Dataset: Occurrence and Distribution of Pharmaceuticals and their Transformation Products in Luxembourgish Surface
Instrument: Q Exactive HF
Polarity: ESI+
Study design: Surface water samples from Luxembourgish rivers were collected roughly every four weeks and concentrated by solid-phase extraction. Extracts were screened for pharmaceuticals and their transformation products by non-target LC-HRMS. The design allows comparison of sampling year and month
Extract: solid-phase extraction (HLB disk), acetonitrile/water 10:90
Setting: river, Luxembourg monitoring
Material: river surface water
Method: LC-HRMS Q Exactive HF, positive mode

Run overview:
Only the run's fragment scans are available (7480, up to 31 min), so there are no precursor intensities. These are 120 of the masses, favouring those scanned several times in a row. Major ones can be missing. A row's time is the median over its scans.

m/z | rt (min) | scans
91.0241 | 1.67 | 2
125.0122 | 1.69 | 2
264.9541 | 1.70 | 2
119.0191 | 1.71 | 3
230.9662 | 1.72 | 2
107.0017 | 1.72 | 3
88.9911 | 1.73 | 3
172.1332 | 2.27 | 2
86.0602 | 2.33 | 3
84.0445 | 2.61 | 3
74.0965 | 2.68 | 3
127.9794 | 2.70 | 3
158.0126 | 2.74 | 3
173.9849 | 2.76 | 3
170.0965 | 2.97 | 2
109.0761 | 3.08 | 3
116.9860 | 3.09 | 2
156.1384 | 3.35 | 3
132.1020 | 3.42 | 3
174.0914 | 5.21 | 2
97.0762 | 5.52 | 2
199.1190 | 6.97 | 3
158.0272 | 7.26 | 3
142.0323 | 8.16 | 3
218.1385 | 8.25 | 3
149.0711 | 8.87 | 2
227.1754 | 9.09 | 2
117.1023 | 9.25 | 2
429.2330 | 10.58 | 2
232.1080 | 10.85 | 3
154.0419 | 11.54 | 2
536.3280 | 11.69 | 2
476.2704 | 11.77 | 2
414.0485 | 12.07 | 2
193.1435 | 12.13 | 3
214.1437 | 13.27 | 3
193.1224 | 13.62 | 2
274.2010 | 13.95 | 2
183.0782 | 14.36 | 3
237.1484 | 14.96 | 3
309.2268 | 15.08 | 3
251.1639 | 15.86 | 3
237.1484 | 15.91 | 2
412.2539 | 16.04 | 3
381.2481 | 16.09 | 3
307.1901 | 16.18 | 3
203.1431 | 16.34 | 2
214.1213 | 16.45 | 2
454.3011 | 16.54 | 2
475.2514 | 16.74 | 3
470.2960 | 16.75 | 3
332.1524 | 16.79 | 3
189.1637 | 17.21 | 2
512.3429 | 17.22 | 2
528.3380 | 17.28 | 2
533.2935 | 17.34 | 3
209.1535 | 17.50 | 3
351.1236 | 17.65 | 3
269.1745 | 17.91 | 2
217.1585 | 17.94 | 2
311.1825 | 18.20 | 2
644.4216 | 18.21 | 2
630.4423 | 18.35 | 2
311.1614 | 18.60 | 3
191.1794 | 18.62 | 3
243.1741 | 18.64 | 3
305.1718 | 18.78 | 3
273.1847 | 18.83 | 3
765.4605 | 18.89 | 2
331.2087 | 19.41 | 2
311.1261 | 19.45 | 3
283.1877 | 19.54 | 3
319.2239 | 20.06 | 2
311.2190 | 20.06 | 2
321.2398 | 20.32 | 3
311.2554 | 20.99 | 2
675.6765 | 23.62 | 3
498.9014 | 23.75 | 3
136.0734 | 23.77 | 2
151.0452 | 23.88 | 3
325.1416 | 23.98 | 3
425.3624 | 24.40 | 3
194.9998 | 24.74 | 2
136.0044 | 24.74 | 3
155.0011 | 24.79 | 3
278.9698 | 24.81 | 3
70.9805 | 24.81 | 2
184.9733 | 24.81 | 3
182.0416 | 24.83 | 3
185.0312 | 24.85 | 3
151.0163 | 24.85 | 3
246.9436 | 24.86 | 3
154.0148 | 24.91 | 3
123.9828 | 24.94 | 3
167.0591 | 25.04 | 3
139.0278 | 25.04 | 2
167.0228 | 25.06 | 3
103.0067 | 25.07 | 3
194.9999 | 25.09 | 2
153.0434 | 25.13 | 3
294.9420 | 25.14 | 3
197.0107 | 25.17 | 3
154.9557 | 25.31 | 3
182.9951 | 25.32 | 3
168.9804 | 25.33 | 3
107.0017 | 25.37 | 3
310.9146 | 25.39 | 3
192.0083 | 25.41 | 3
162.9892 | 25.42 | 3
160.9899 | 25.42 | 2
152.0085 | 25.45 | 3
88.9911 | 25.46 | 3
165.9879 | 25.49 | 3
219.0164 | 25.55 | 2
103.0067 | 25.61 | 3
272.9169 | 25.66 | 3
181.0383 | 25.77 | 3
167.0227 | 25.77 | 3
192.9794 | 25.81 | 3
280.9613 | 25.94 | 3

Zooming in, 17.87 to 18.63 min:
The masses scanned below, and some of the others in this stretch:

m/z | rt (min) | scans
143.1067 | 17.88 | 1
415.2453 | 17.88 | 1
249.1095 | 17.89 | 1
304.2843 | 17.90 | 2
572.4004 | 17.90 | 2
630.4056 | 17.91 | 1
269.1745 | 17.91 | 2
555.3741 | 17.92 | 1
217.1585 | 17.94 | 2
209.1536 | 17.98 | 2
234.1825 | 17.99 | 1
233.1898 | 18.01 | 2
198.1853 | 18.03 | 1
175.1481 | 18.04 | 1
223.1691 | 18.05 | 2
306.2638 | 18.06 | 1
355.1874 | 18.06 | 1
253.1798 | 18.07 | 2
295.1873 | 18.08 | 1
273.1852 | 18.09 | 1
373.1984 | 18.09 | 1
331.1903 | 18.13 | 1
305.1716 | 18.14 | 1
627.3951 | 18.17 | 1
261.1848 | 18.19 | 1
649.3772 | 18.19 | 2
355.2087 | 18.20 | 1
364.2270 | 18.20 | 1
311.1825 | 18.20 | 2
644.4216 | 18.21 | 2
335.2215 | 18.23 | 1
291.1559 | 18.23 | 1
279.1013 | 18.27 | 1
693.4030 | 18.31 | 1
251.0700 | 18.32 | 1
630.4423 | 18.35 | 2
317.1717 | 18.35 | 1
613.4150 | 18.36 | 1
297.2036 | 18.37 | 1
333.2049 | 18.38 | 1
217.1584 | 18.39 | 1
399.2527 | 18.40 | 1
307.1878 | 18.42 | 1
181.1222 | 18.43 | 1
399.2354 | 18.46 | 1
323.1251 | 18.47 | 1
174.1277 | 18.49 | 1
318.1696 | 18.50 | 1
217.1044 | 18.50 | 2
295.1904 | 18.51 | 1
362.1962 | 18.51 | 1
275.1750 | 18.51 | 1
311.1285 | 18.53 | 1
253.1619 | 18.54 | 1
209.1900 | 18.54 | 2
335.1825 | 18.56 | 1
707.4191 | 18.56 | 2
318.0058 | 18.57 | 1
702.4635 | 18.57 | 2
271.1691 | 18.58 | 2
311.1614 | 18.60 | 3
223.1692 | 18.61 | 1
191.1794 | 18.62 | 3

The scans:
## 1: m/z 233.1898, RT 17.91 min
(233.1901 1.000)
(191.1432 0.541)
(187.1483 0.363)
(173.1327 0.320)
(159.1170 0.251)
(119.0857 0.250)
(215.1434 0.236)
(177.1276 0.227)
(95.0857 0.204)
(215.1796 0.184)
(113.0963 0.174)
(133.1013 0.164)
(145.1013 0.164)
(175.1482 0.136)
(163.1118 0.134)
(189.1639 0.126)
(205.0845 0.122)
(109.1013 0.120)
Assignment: Peaks explained: 191.1432 C13H19O+, 187.1483 C14H19+. The ion is C16H25O+. (p = 1.00)

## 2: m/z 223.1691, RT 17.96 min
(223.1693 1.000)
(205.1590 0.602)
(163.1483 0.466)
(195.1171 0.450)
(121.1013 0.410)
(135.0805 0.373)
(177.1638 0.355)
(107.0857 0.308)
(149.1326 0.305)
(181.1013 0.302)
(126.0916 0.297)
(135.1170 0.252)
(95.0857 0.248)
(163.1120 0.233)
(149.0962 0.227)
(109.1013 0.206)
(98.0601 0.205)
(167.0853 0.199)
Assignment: Likely formula C14H22O2 ([M+H]+, ion C14H23O2+). (p = 0.86)

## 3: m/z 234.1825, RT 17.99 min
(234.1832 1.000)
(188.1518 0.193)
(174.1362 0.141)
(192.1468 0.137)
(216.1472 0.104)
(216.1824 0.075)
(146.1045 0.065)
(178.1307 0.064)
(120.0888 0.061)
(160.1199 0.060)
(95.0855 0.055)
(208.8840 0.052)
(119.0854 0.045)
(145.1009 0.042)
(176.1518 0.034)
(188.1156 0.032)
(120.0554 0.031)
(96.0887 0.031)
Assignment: Tentative composition C13H25NNaO+. Another ion of the same compound would help confirm this.

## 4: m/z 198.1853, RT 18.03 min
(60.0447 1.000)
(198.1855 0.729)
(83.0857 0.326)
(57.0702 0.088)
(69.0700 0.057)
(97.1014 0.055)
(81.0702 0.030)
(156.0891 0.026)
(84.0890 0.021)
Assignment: Fragment formulas: 83.0857 C6H11+, 60.0447 C2H6NO+. Likely formula C12H23NO ([M+H]+, ion C12H24NO+). (p = 0.96)

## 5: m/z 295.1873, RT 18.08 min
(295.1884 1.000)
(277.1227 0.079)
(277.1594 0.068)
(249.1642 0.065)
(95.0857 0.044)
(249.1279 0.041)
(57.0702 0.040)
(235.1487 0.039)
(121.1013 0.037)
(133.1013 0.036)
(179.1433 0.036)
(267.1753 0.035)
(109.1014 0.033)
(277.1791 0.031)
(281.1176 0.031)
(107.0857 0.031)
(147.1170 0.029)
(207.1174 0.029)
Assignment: Tentative composition C15H28NaO4+. Another ion of the same compound would help confirm this.

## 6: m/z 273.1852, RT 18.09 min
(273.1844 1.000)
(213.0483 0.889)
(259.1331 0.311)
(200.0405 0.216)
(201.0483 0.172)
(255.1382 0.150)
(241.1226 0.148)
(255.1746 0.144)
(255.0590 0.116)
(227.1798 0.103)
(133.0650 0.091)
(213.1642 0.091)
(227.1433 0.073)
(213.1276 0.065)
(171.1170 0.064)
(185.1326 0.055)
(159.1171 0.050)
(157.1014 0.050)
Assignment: The ion is C18H25O2+. A better scan would help confirm this.

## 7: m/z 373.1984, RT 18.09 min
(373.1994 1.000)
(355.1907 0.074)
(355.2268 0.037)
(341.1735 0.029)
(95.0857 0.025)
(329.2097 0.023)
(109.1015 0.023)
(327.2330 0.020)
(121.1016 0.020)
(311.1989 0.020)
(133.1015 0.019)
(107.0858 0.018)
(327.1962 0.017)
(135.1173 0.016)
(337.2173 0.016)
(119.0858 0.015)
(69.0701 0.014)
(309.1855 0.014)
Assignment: Likely formula C20H30O5 ([M+Na]+, ion C20H30NaO5+). (p = 0.92)

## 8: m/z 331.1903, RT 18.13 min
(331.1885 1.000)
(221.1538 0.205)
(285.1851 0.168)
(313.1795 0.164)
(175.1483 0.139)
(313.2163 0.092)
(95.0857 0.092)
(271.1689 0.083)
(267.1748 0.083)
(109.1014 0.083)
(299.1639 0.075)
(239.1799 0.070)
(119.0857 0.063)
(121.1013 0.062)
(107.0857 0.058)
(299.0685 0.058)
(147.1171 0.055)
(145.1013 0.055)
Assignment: The ion is C20H27O4+. (p = 0.99)

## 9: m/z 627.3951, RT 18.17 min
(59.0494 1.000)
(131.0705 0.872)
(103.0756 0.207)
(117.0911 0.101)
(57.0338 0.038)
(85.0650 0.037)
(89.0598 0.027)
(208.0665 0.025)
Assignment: The ion is C30H59O13+. (p = 0.91)

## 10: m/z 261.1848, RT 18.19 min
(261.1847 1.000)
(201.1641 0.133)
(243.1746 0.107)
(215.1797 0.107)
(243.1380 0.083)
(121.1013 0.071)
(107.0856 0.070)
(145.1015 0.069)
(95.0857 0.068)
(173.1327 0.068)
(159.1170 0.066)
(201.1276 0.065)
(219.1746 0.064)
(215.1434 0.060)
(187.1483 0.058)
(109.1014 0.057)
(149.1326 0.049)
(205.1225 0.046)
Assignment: The ion is C17H25O2+. (p = 0.99)

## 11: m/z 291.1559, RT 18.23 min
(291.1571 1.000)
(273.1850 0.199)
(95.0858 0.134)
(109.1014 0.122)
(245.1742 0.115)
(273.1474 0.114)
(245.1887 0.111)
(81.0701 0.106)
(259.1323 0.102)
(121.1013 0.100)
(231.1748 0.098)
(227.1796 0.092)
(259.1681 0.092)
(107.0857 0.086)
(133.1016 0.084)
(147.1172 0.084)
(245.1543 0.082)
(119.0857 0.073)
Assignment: Likely formula C15H24O4 ([M+Na]+, ion C15H24NaO4+). A better scan would help confirm this. (p = 0.88)

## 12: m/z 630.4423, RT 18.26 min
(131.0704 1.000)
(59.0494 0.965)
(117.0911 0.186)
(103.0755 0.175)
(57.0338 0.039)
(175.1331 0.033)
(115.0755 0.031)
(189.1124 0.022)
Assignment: Likely formula C30H60O12 ([M+NH4]+, ion C30H64NO12+). (p = 0.96).
Chance of each structure for C30H60O12 [M+NH4]+: 11% CC(O)COC(C)COC(C)COC(C)COC(C)COC(C)COC(C)COC(C)COC(C)COC(C)C(=O)O (in silico) | 4% CC(O)COC(C)COC(C)COC(C)COC(C)COC(C)COC(C)COC(C)COC(C)COCCC(=O)O | 85% none of these

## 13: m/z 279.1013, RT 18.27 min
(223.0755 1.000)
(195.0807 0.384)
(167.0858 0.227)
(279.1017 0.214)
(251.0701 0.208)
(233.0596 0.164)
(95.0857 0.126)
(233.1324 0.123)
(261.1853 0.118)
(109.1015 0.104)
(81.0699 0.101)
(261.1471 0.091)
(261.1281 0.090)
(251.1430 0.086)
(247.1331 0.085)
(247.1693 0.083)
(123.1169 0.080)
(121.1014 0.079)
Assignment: Likely formula C18H14O3 ([M+H]+, ion C18H15O3+). (p = 0.77).
Chance of each structure: 49% 2-ethoxy-3-phenylnaphthalene-1,4-dione, CCOC1=C(c2ccccc2)C(=O)c2ccccc2C1=O as [M+H]+ | 7% 2-ethoxy-6-phenylnaphthalene-1,4-dione, CCOC1=CC(=O)c2cc(-c3ccccc3)ccc2C1=O as [M+H]+ | 4% ethyl 2-[3-(2-hydroxyphenyl)prop-2-enoyl]benzoate, CCOC(=O)c1ccccc1C(=O)C=Cc1ccccc1O as [M+H-H2O]+ | 3% CCOC1=C(c2ccccc2)C(=O)C(=O)c2ccccc21 as [M+H]+ (in silico) | 37% none of these

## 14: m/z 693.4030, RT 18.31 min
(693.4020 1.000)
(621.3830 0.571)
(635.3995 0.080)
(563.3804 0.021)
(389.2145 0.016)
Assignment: Tentative composition C32H62NaO14+. (p = 0.65).
Chance of each structure for C32H62O14 [M+Na]+: 39% CCCCCCCCC(=O)OCCOCCOCCOCCOCCOCCOCCOCCOCCOCCOCCC(=O)O | 4% CCCCCCCCCC(=O)OCCOCCOCCOCCOCCOCCOCCOCCOCCOCCOCC(=O)O | 57% none of these

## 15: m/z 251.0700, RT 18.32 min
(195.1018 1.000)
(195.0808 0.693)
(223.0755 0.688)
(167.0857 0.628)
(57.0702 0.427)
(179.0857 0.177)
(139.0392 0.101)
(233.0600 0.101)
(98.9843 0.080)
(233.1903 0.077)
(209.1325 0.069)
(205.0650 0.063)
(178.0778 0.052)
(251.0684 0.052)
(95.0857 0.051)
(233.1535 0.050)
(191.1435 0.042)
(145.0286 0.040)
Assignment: Likely formula C16H10O3 ([M+H]+, ion C16H11O3+). (p = 0.93)

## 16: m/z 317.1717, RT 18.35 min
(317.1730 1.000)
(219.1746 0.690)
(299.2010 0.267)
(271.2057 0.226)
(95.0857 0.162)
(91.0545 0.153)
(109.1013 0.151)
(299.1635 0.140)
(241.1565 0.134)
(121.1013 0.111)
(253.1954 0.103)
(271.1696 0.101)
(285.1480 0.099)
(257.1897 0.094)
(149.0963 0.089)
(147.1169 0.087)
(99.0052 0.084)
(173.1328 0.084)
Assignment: Fragment formulas: 219.1746 C15H23O+, 95.0857 C7H11+, 91.0545 C7H7+. Tentative composition C17H26NaO4+. (p = 0.59)

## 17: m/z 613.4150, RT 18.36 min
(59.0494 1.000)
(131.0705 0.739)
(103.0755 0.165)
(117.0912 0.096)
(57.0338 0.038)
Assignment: Elutes with scan 12, and the two masses fit one molecule, C30H60O12, as [M+NH4]+ there and [M+H]+ here. That would make the ion C30H61O12+.

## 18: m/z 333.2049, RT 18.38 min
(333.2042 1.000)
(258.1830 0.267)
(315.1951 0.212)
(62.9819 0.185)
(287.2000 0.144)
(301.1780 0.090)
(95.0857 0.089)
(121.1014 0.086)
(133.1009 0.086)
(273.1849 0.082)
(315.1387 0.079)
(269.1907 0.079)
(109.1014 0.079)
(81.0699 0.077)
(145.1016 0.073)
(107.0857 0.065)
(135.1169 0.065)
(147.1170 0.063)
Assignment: Mass differences fit H2O to 315.1951, CH4O to 301.1780, CH2O2 to 287.2000, C2H4O2 to 273.1849. Low-mass fragments fit 133.1009 C10H13+, 121.1014 C9H13+, 109.1014 C8H13+, 95.0857 C7H11+, 81.0699 C6H9+.

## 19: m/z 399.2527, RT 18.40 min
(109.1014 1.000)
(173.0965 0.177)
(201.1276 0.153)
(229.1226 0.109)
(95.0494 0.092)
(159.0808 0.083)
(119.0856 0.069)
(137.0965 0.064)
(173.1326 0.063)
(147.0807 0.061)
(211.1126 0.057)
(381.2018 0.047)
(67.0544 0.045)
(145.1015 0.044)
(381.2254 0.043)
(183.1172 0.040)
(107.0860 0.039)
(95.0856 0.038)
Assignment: The ion is C25H35O4+. (p = 0.97)

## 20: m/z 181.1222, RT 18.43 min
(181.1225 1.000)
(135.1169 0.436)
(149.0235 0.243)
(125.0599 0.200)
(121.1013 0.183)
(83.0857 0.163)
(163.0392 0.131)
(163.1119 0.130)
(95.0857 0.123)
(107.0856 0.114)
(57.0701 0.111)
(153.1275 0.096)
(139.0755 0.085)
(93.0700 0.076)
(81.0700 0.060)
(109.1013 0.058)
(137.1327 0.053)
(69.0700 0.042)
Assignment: Fragments: 135.1169 C10H15+, 125.0599 C7H9O2+. Likely formula C11H16O2 ([M+H]+, ion C11H17O2+). (p = 0.97)

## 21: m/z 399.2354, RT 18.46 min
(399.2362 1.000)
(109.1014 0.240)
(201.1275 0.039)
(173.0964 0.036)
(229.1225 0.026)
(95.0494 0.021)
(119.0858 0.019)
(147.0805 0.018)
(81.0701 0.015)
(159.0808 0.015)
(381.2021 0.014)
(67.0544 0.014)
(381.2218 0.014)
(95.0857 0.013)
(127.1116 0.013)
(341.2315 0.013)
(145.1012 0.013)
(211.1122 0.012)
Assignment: Formula candidates: C25H35O2S+, score 0.32; C19H36NaO7+, score 0.25. Low-mass fragments fit 119.0858 C9H11+, 109.1014 C8H13+, 95.0494 C6H7O+, 81.0701 C6H9+, 67.0544 C5H7+.

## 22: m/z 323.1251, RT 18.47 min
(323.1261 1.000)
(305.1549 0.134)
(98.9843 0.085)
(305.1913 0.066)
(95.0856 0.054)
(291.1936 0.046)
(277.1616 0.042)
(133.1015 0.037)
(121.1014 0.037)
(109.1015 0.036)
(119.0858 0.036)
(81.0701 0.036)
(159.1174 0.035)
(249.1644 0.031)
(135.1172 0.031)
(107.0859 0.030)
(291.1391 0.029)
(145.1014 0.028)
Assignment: Tentative composition C18H20NaO4+. Another ion of the same compound would help confirm this. (p = 0.72)

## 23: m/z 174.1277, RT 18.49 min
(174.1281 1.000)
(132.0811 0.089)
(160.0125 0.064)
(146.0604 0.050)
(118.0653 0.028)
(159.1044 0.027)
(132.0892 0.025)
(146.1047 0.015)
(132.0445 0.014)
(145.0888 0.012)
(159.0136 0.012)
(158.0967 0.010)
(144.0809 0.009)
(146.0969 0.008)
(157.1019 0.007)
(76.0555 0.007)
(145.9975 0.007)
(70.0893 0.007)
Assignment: Likely formula C12H15N ([M+H]+, ion C12H16N+).

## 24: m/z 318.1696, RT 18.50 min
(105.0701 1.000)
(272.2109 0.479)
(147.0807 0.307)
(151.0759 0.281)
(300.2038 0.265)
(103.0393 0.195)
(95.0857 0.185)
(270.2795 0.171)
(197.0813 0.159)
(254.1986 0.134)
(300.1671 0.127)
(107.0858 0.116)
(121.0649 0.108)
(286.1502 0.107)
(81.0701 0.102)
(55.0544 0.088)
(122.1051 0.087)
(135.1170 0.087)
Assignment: Low-mass fragments fit 107.0858 C8H11+, 105.0701 C8H9+, 103.0393 C4H7O3+, 95.0857 C7H11+, 81.0701 C6H9+.

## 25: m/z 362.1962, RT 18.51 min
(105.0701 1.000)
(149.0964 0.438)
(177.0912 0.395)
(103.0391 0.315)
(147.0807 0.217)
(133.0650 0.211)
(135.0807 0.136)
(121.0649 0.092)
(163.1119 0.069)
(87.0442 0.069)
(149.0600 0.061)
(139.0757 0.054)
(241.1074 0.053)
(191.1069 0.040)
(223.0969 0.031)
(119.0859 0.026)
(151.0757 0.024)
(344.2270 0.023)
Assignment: Assigned product ions: 149.0964 C10H13O+, 105.0701 C8H9+. Likely formula C20H24O5 ([M+NH4]+, ion C20H28NO5+). (p = 0.81)

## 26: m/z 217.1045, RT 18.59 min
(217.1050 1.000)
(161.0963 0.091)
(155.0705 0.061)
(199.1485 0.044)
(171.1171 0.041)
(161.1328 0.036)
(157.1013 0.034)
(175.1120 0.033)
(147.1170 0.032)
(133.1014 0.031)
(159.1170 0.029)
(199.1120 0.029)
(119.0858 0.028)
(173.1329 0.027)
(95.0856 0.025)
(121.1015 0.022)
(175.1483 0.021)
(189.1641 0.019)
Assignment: Low-mass fragments fit 171.1171 C13H15+, 159.1170 C12H15+, 157.1013 C12H13+, 133.1014 C10H13+, 119.0858 C9H11+.

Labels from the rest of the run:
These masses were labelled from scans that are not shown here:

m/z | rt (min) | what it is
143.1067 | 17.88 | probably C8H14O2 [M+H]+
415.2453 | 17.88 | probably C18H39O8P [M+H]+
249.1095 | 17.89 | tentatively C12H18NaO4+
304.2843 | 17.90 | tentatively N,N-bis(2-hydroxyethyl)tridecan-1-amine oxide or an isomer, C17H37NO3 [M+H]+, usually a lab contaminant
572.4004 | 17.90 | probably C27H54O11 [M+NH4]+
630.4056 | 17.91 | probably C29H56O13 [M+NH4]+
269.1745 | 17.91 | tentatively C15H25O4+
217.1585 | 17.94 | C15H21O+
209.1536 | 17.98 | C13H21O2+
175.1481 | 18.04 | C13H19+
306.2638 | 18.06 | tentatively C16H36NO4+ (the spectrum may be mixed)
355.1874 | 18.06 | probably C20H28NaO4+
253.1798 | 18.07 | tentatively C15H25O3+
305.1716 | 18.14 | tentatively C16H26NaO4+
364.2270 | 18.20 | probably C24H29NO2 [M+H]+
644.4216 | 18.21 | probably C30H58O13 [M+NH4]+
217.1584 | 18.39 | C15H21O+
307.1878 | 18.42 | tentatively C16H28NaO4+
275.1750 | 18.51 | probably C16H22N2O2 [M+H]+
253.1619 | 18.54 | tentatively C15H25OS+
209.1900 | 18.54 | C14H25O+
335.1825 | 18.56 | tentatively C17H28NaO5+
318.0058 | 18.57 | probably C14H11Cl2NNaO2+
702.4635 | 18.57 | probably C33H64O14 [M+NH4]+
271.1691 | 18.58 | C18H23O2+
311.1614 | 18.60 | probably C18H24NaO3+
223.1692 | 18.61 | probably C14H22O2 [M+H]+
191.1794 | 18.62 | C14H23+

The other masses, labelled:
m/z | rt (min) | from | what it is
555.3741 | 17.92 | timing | probably [M+H]+ of the molecule that gives 572.4004 (C27H54O11)
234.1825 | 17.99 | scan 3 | tentatively C13H25NNaO+
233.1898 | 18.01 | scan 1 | C16H25O+
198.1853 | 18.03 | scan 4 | probably C12H23NO [M+H]+
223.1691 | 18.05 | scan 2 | probably C14H22O2 [M+H]+
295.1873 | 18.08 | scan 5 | tentatively C15H28NaO4+
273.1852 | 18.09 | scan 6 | probably C18H25O2+
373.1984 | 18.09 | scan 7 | probably C20H30O5 [M+Na]+
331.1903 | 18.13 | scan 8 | C20H27O4+
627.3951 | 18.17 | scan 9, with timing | probably [M+H]+ of the molecule that gives 644.4216 (C30H58O13)
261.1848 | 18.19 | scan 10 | C17H25O2+
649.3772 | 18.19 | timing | probably [M+Na]+ of the molecule that gives 644.4216 (C30H58O13)
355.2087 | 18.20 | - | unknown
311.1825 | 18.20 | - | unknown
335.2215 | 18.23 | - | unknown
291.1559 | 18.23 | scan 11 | probably C15H24O4 [M+Na]+
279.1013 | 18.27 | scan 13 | probably C18H14O3 [M+H]+
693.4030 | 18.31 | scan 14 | tentatively C32H62NaO14+
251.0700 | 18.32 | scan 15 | probably C16H10O3 [M+H]+
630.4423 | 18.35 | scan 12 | probably C30H60O12 [M+NH4]+
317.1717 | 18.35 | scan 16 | tentatively C17H26NaO4+
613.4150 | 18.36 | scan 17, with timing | probably [M+H]+ of the molecule that gives 630.4423 (C30H60O12)
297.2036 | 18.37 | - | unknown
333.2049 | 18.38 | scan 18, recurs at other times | unknown (perhaps background, or a peak's tail)
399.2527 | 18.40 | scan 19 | C25H35O4+
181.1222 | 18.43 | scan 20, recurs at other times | probably C11H16O2 [M+H]+ (perhaps background, or a peak's tail)
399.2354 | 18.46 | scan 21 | unknown
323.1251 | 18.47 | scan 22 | tentatively C18H20NaO4+
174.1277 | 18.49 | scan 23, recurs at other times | probably C12H15N [M+H]+ (perhaps background, or a peak's tail)
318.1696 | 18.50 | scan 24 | unknown
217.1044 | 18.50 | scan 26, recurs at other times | unknown (perhaps background, or a peak's tail)
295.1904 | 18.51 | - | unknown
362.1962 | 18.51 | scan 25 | probably C20H24O5 [M+NH4]+
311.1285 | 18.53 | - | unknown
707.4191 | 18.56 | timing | probably [M+Na]+ of the molecule that gives 702.4635 (C33H64O14)

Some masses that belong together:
- At 17.90 min, 2 masses probably come from one molecule, C27H54O11: 572.4004 [M+NH4]+ and 555.3741 [M+H]+.
- At 18.21 min, 3 masses probably come from one molecule, C30H58O13: 644.4216 [M+NH4]+, 627.3951 [M+H]+ and 649.3772 [M+Na]+.
- At 18.35 min, 2 masses probably come from one molecule, C30H60O12: 630.4423 [M+NH4]+ and 613.4150 [M+H]+.
- At 18.57 min, 2 masses probably come from one molecule, C33H64O14: 702.4635 [M+NH4]+ and 707.4191 [M+Na]+.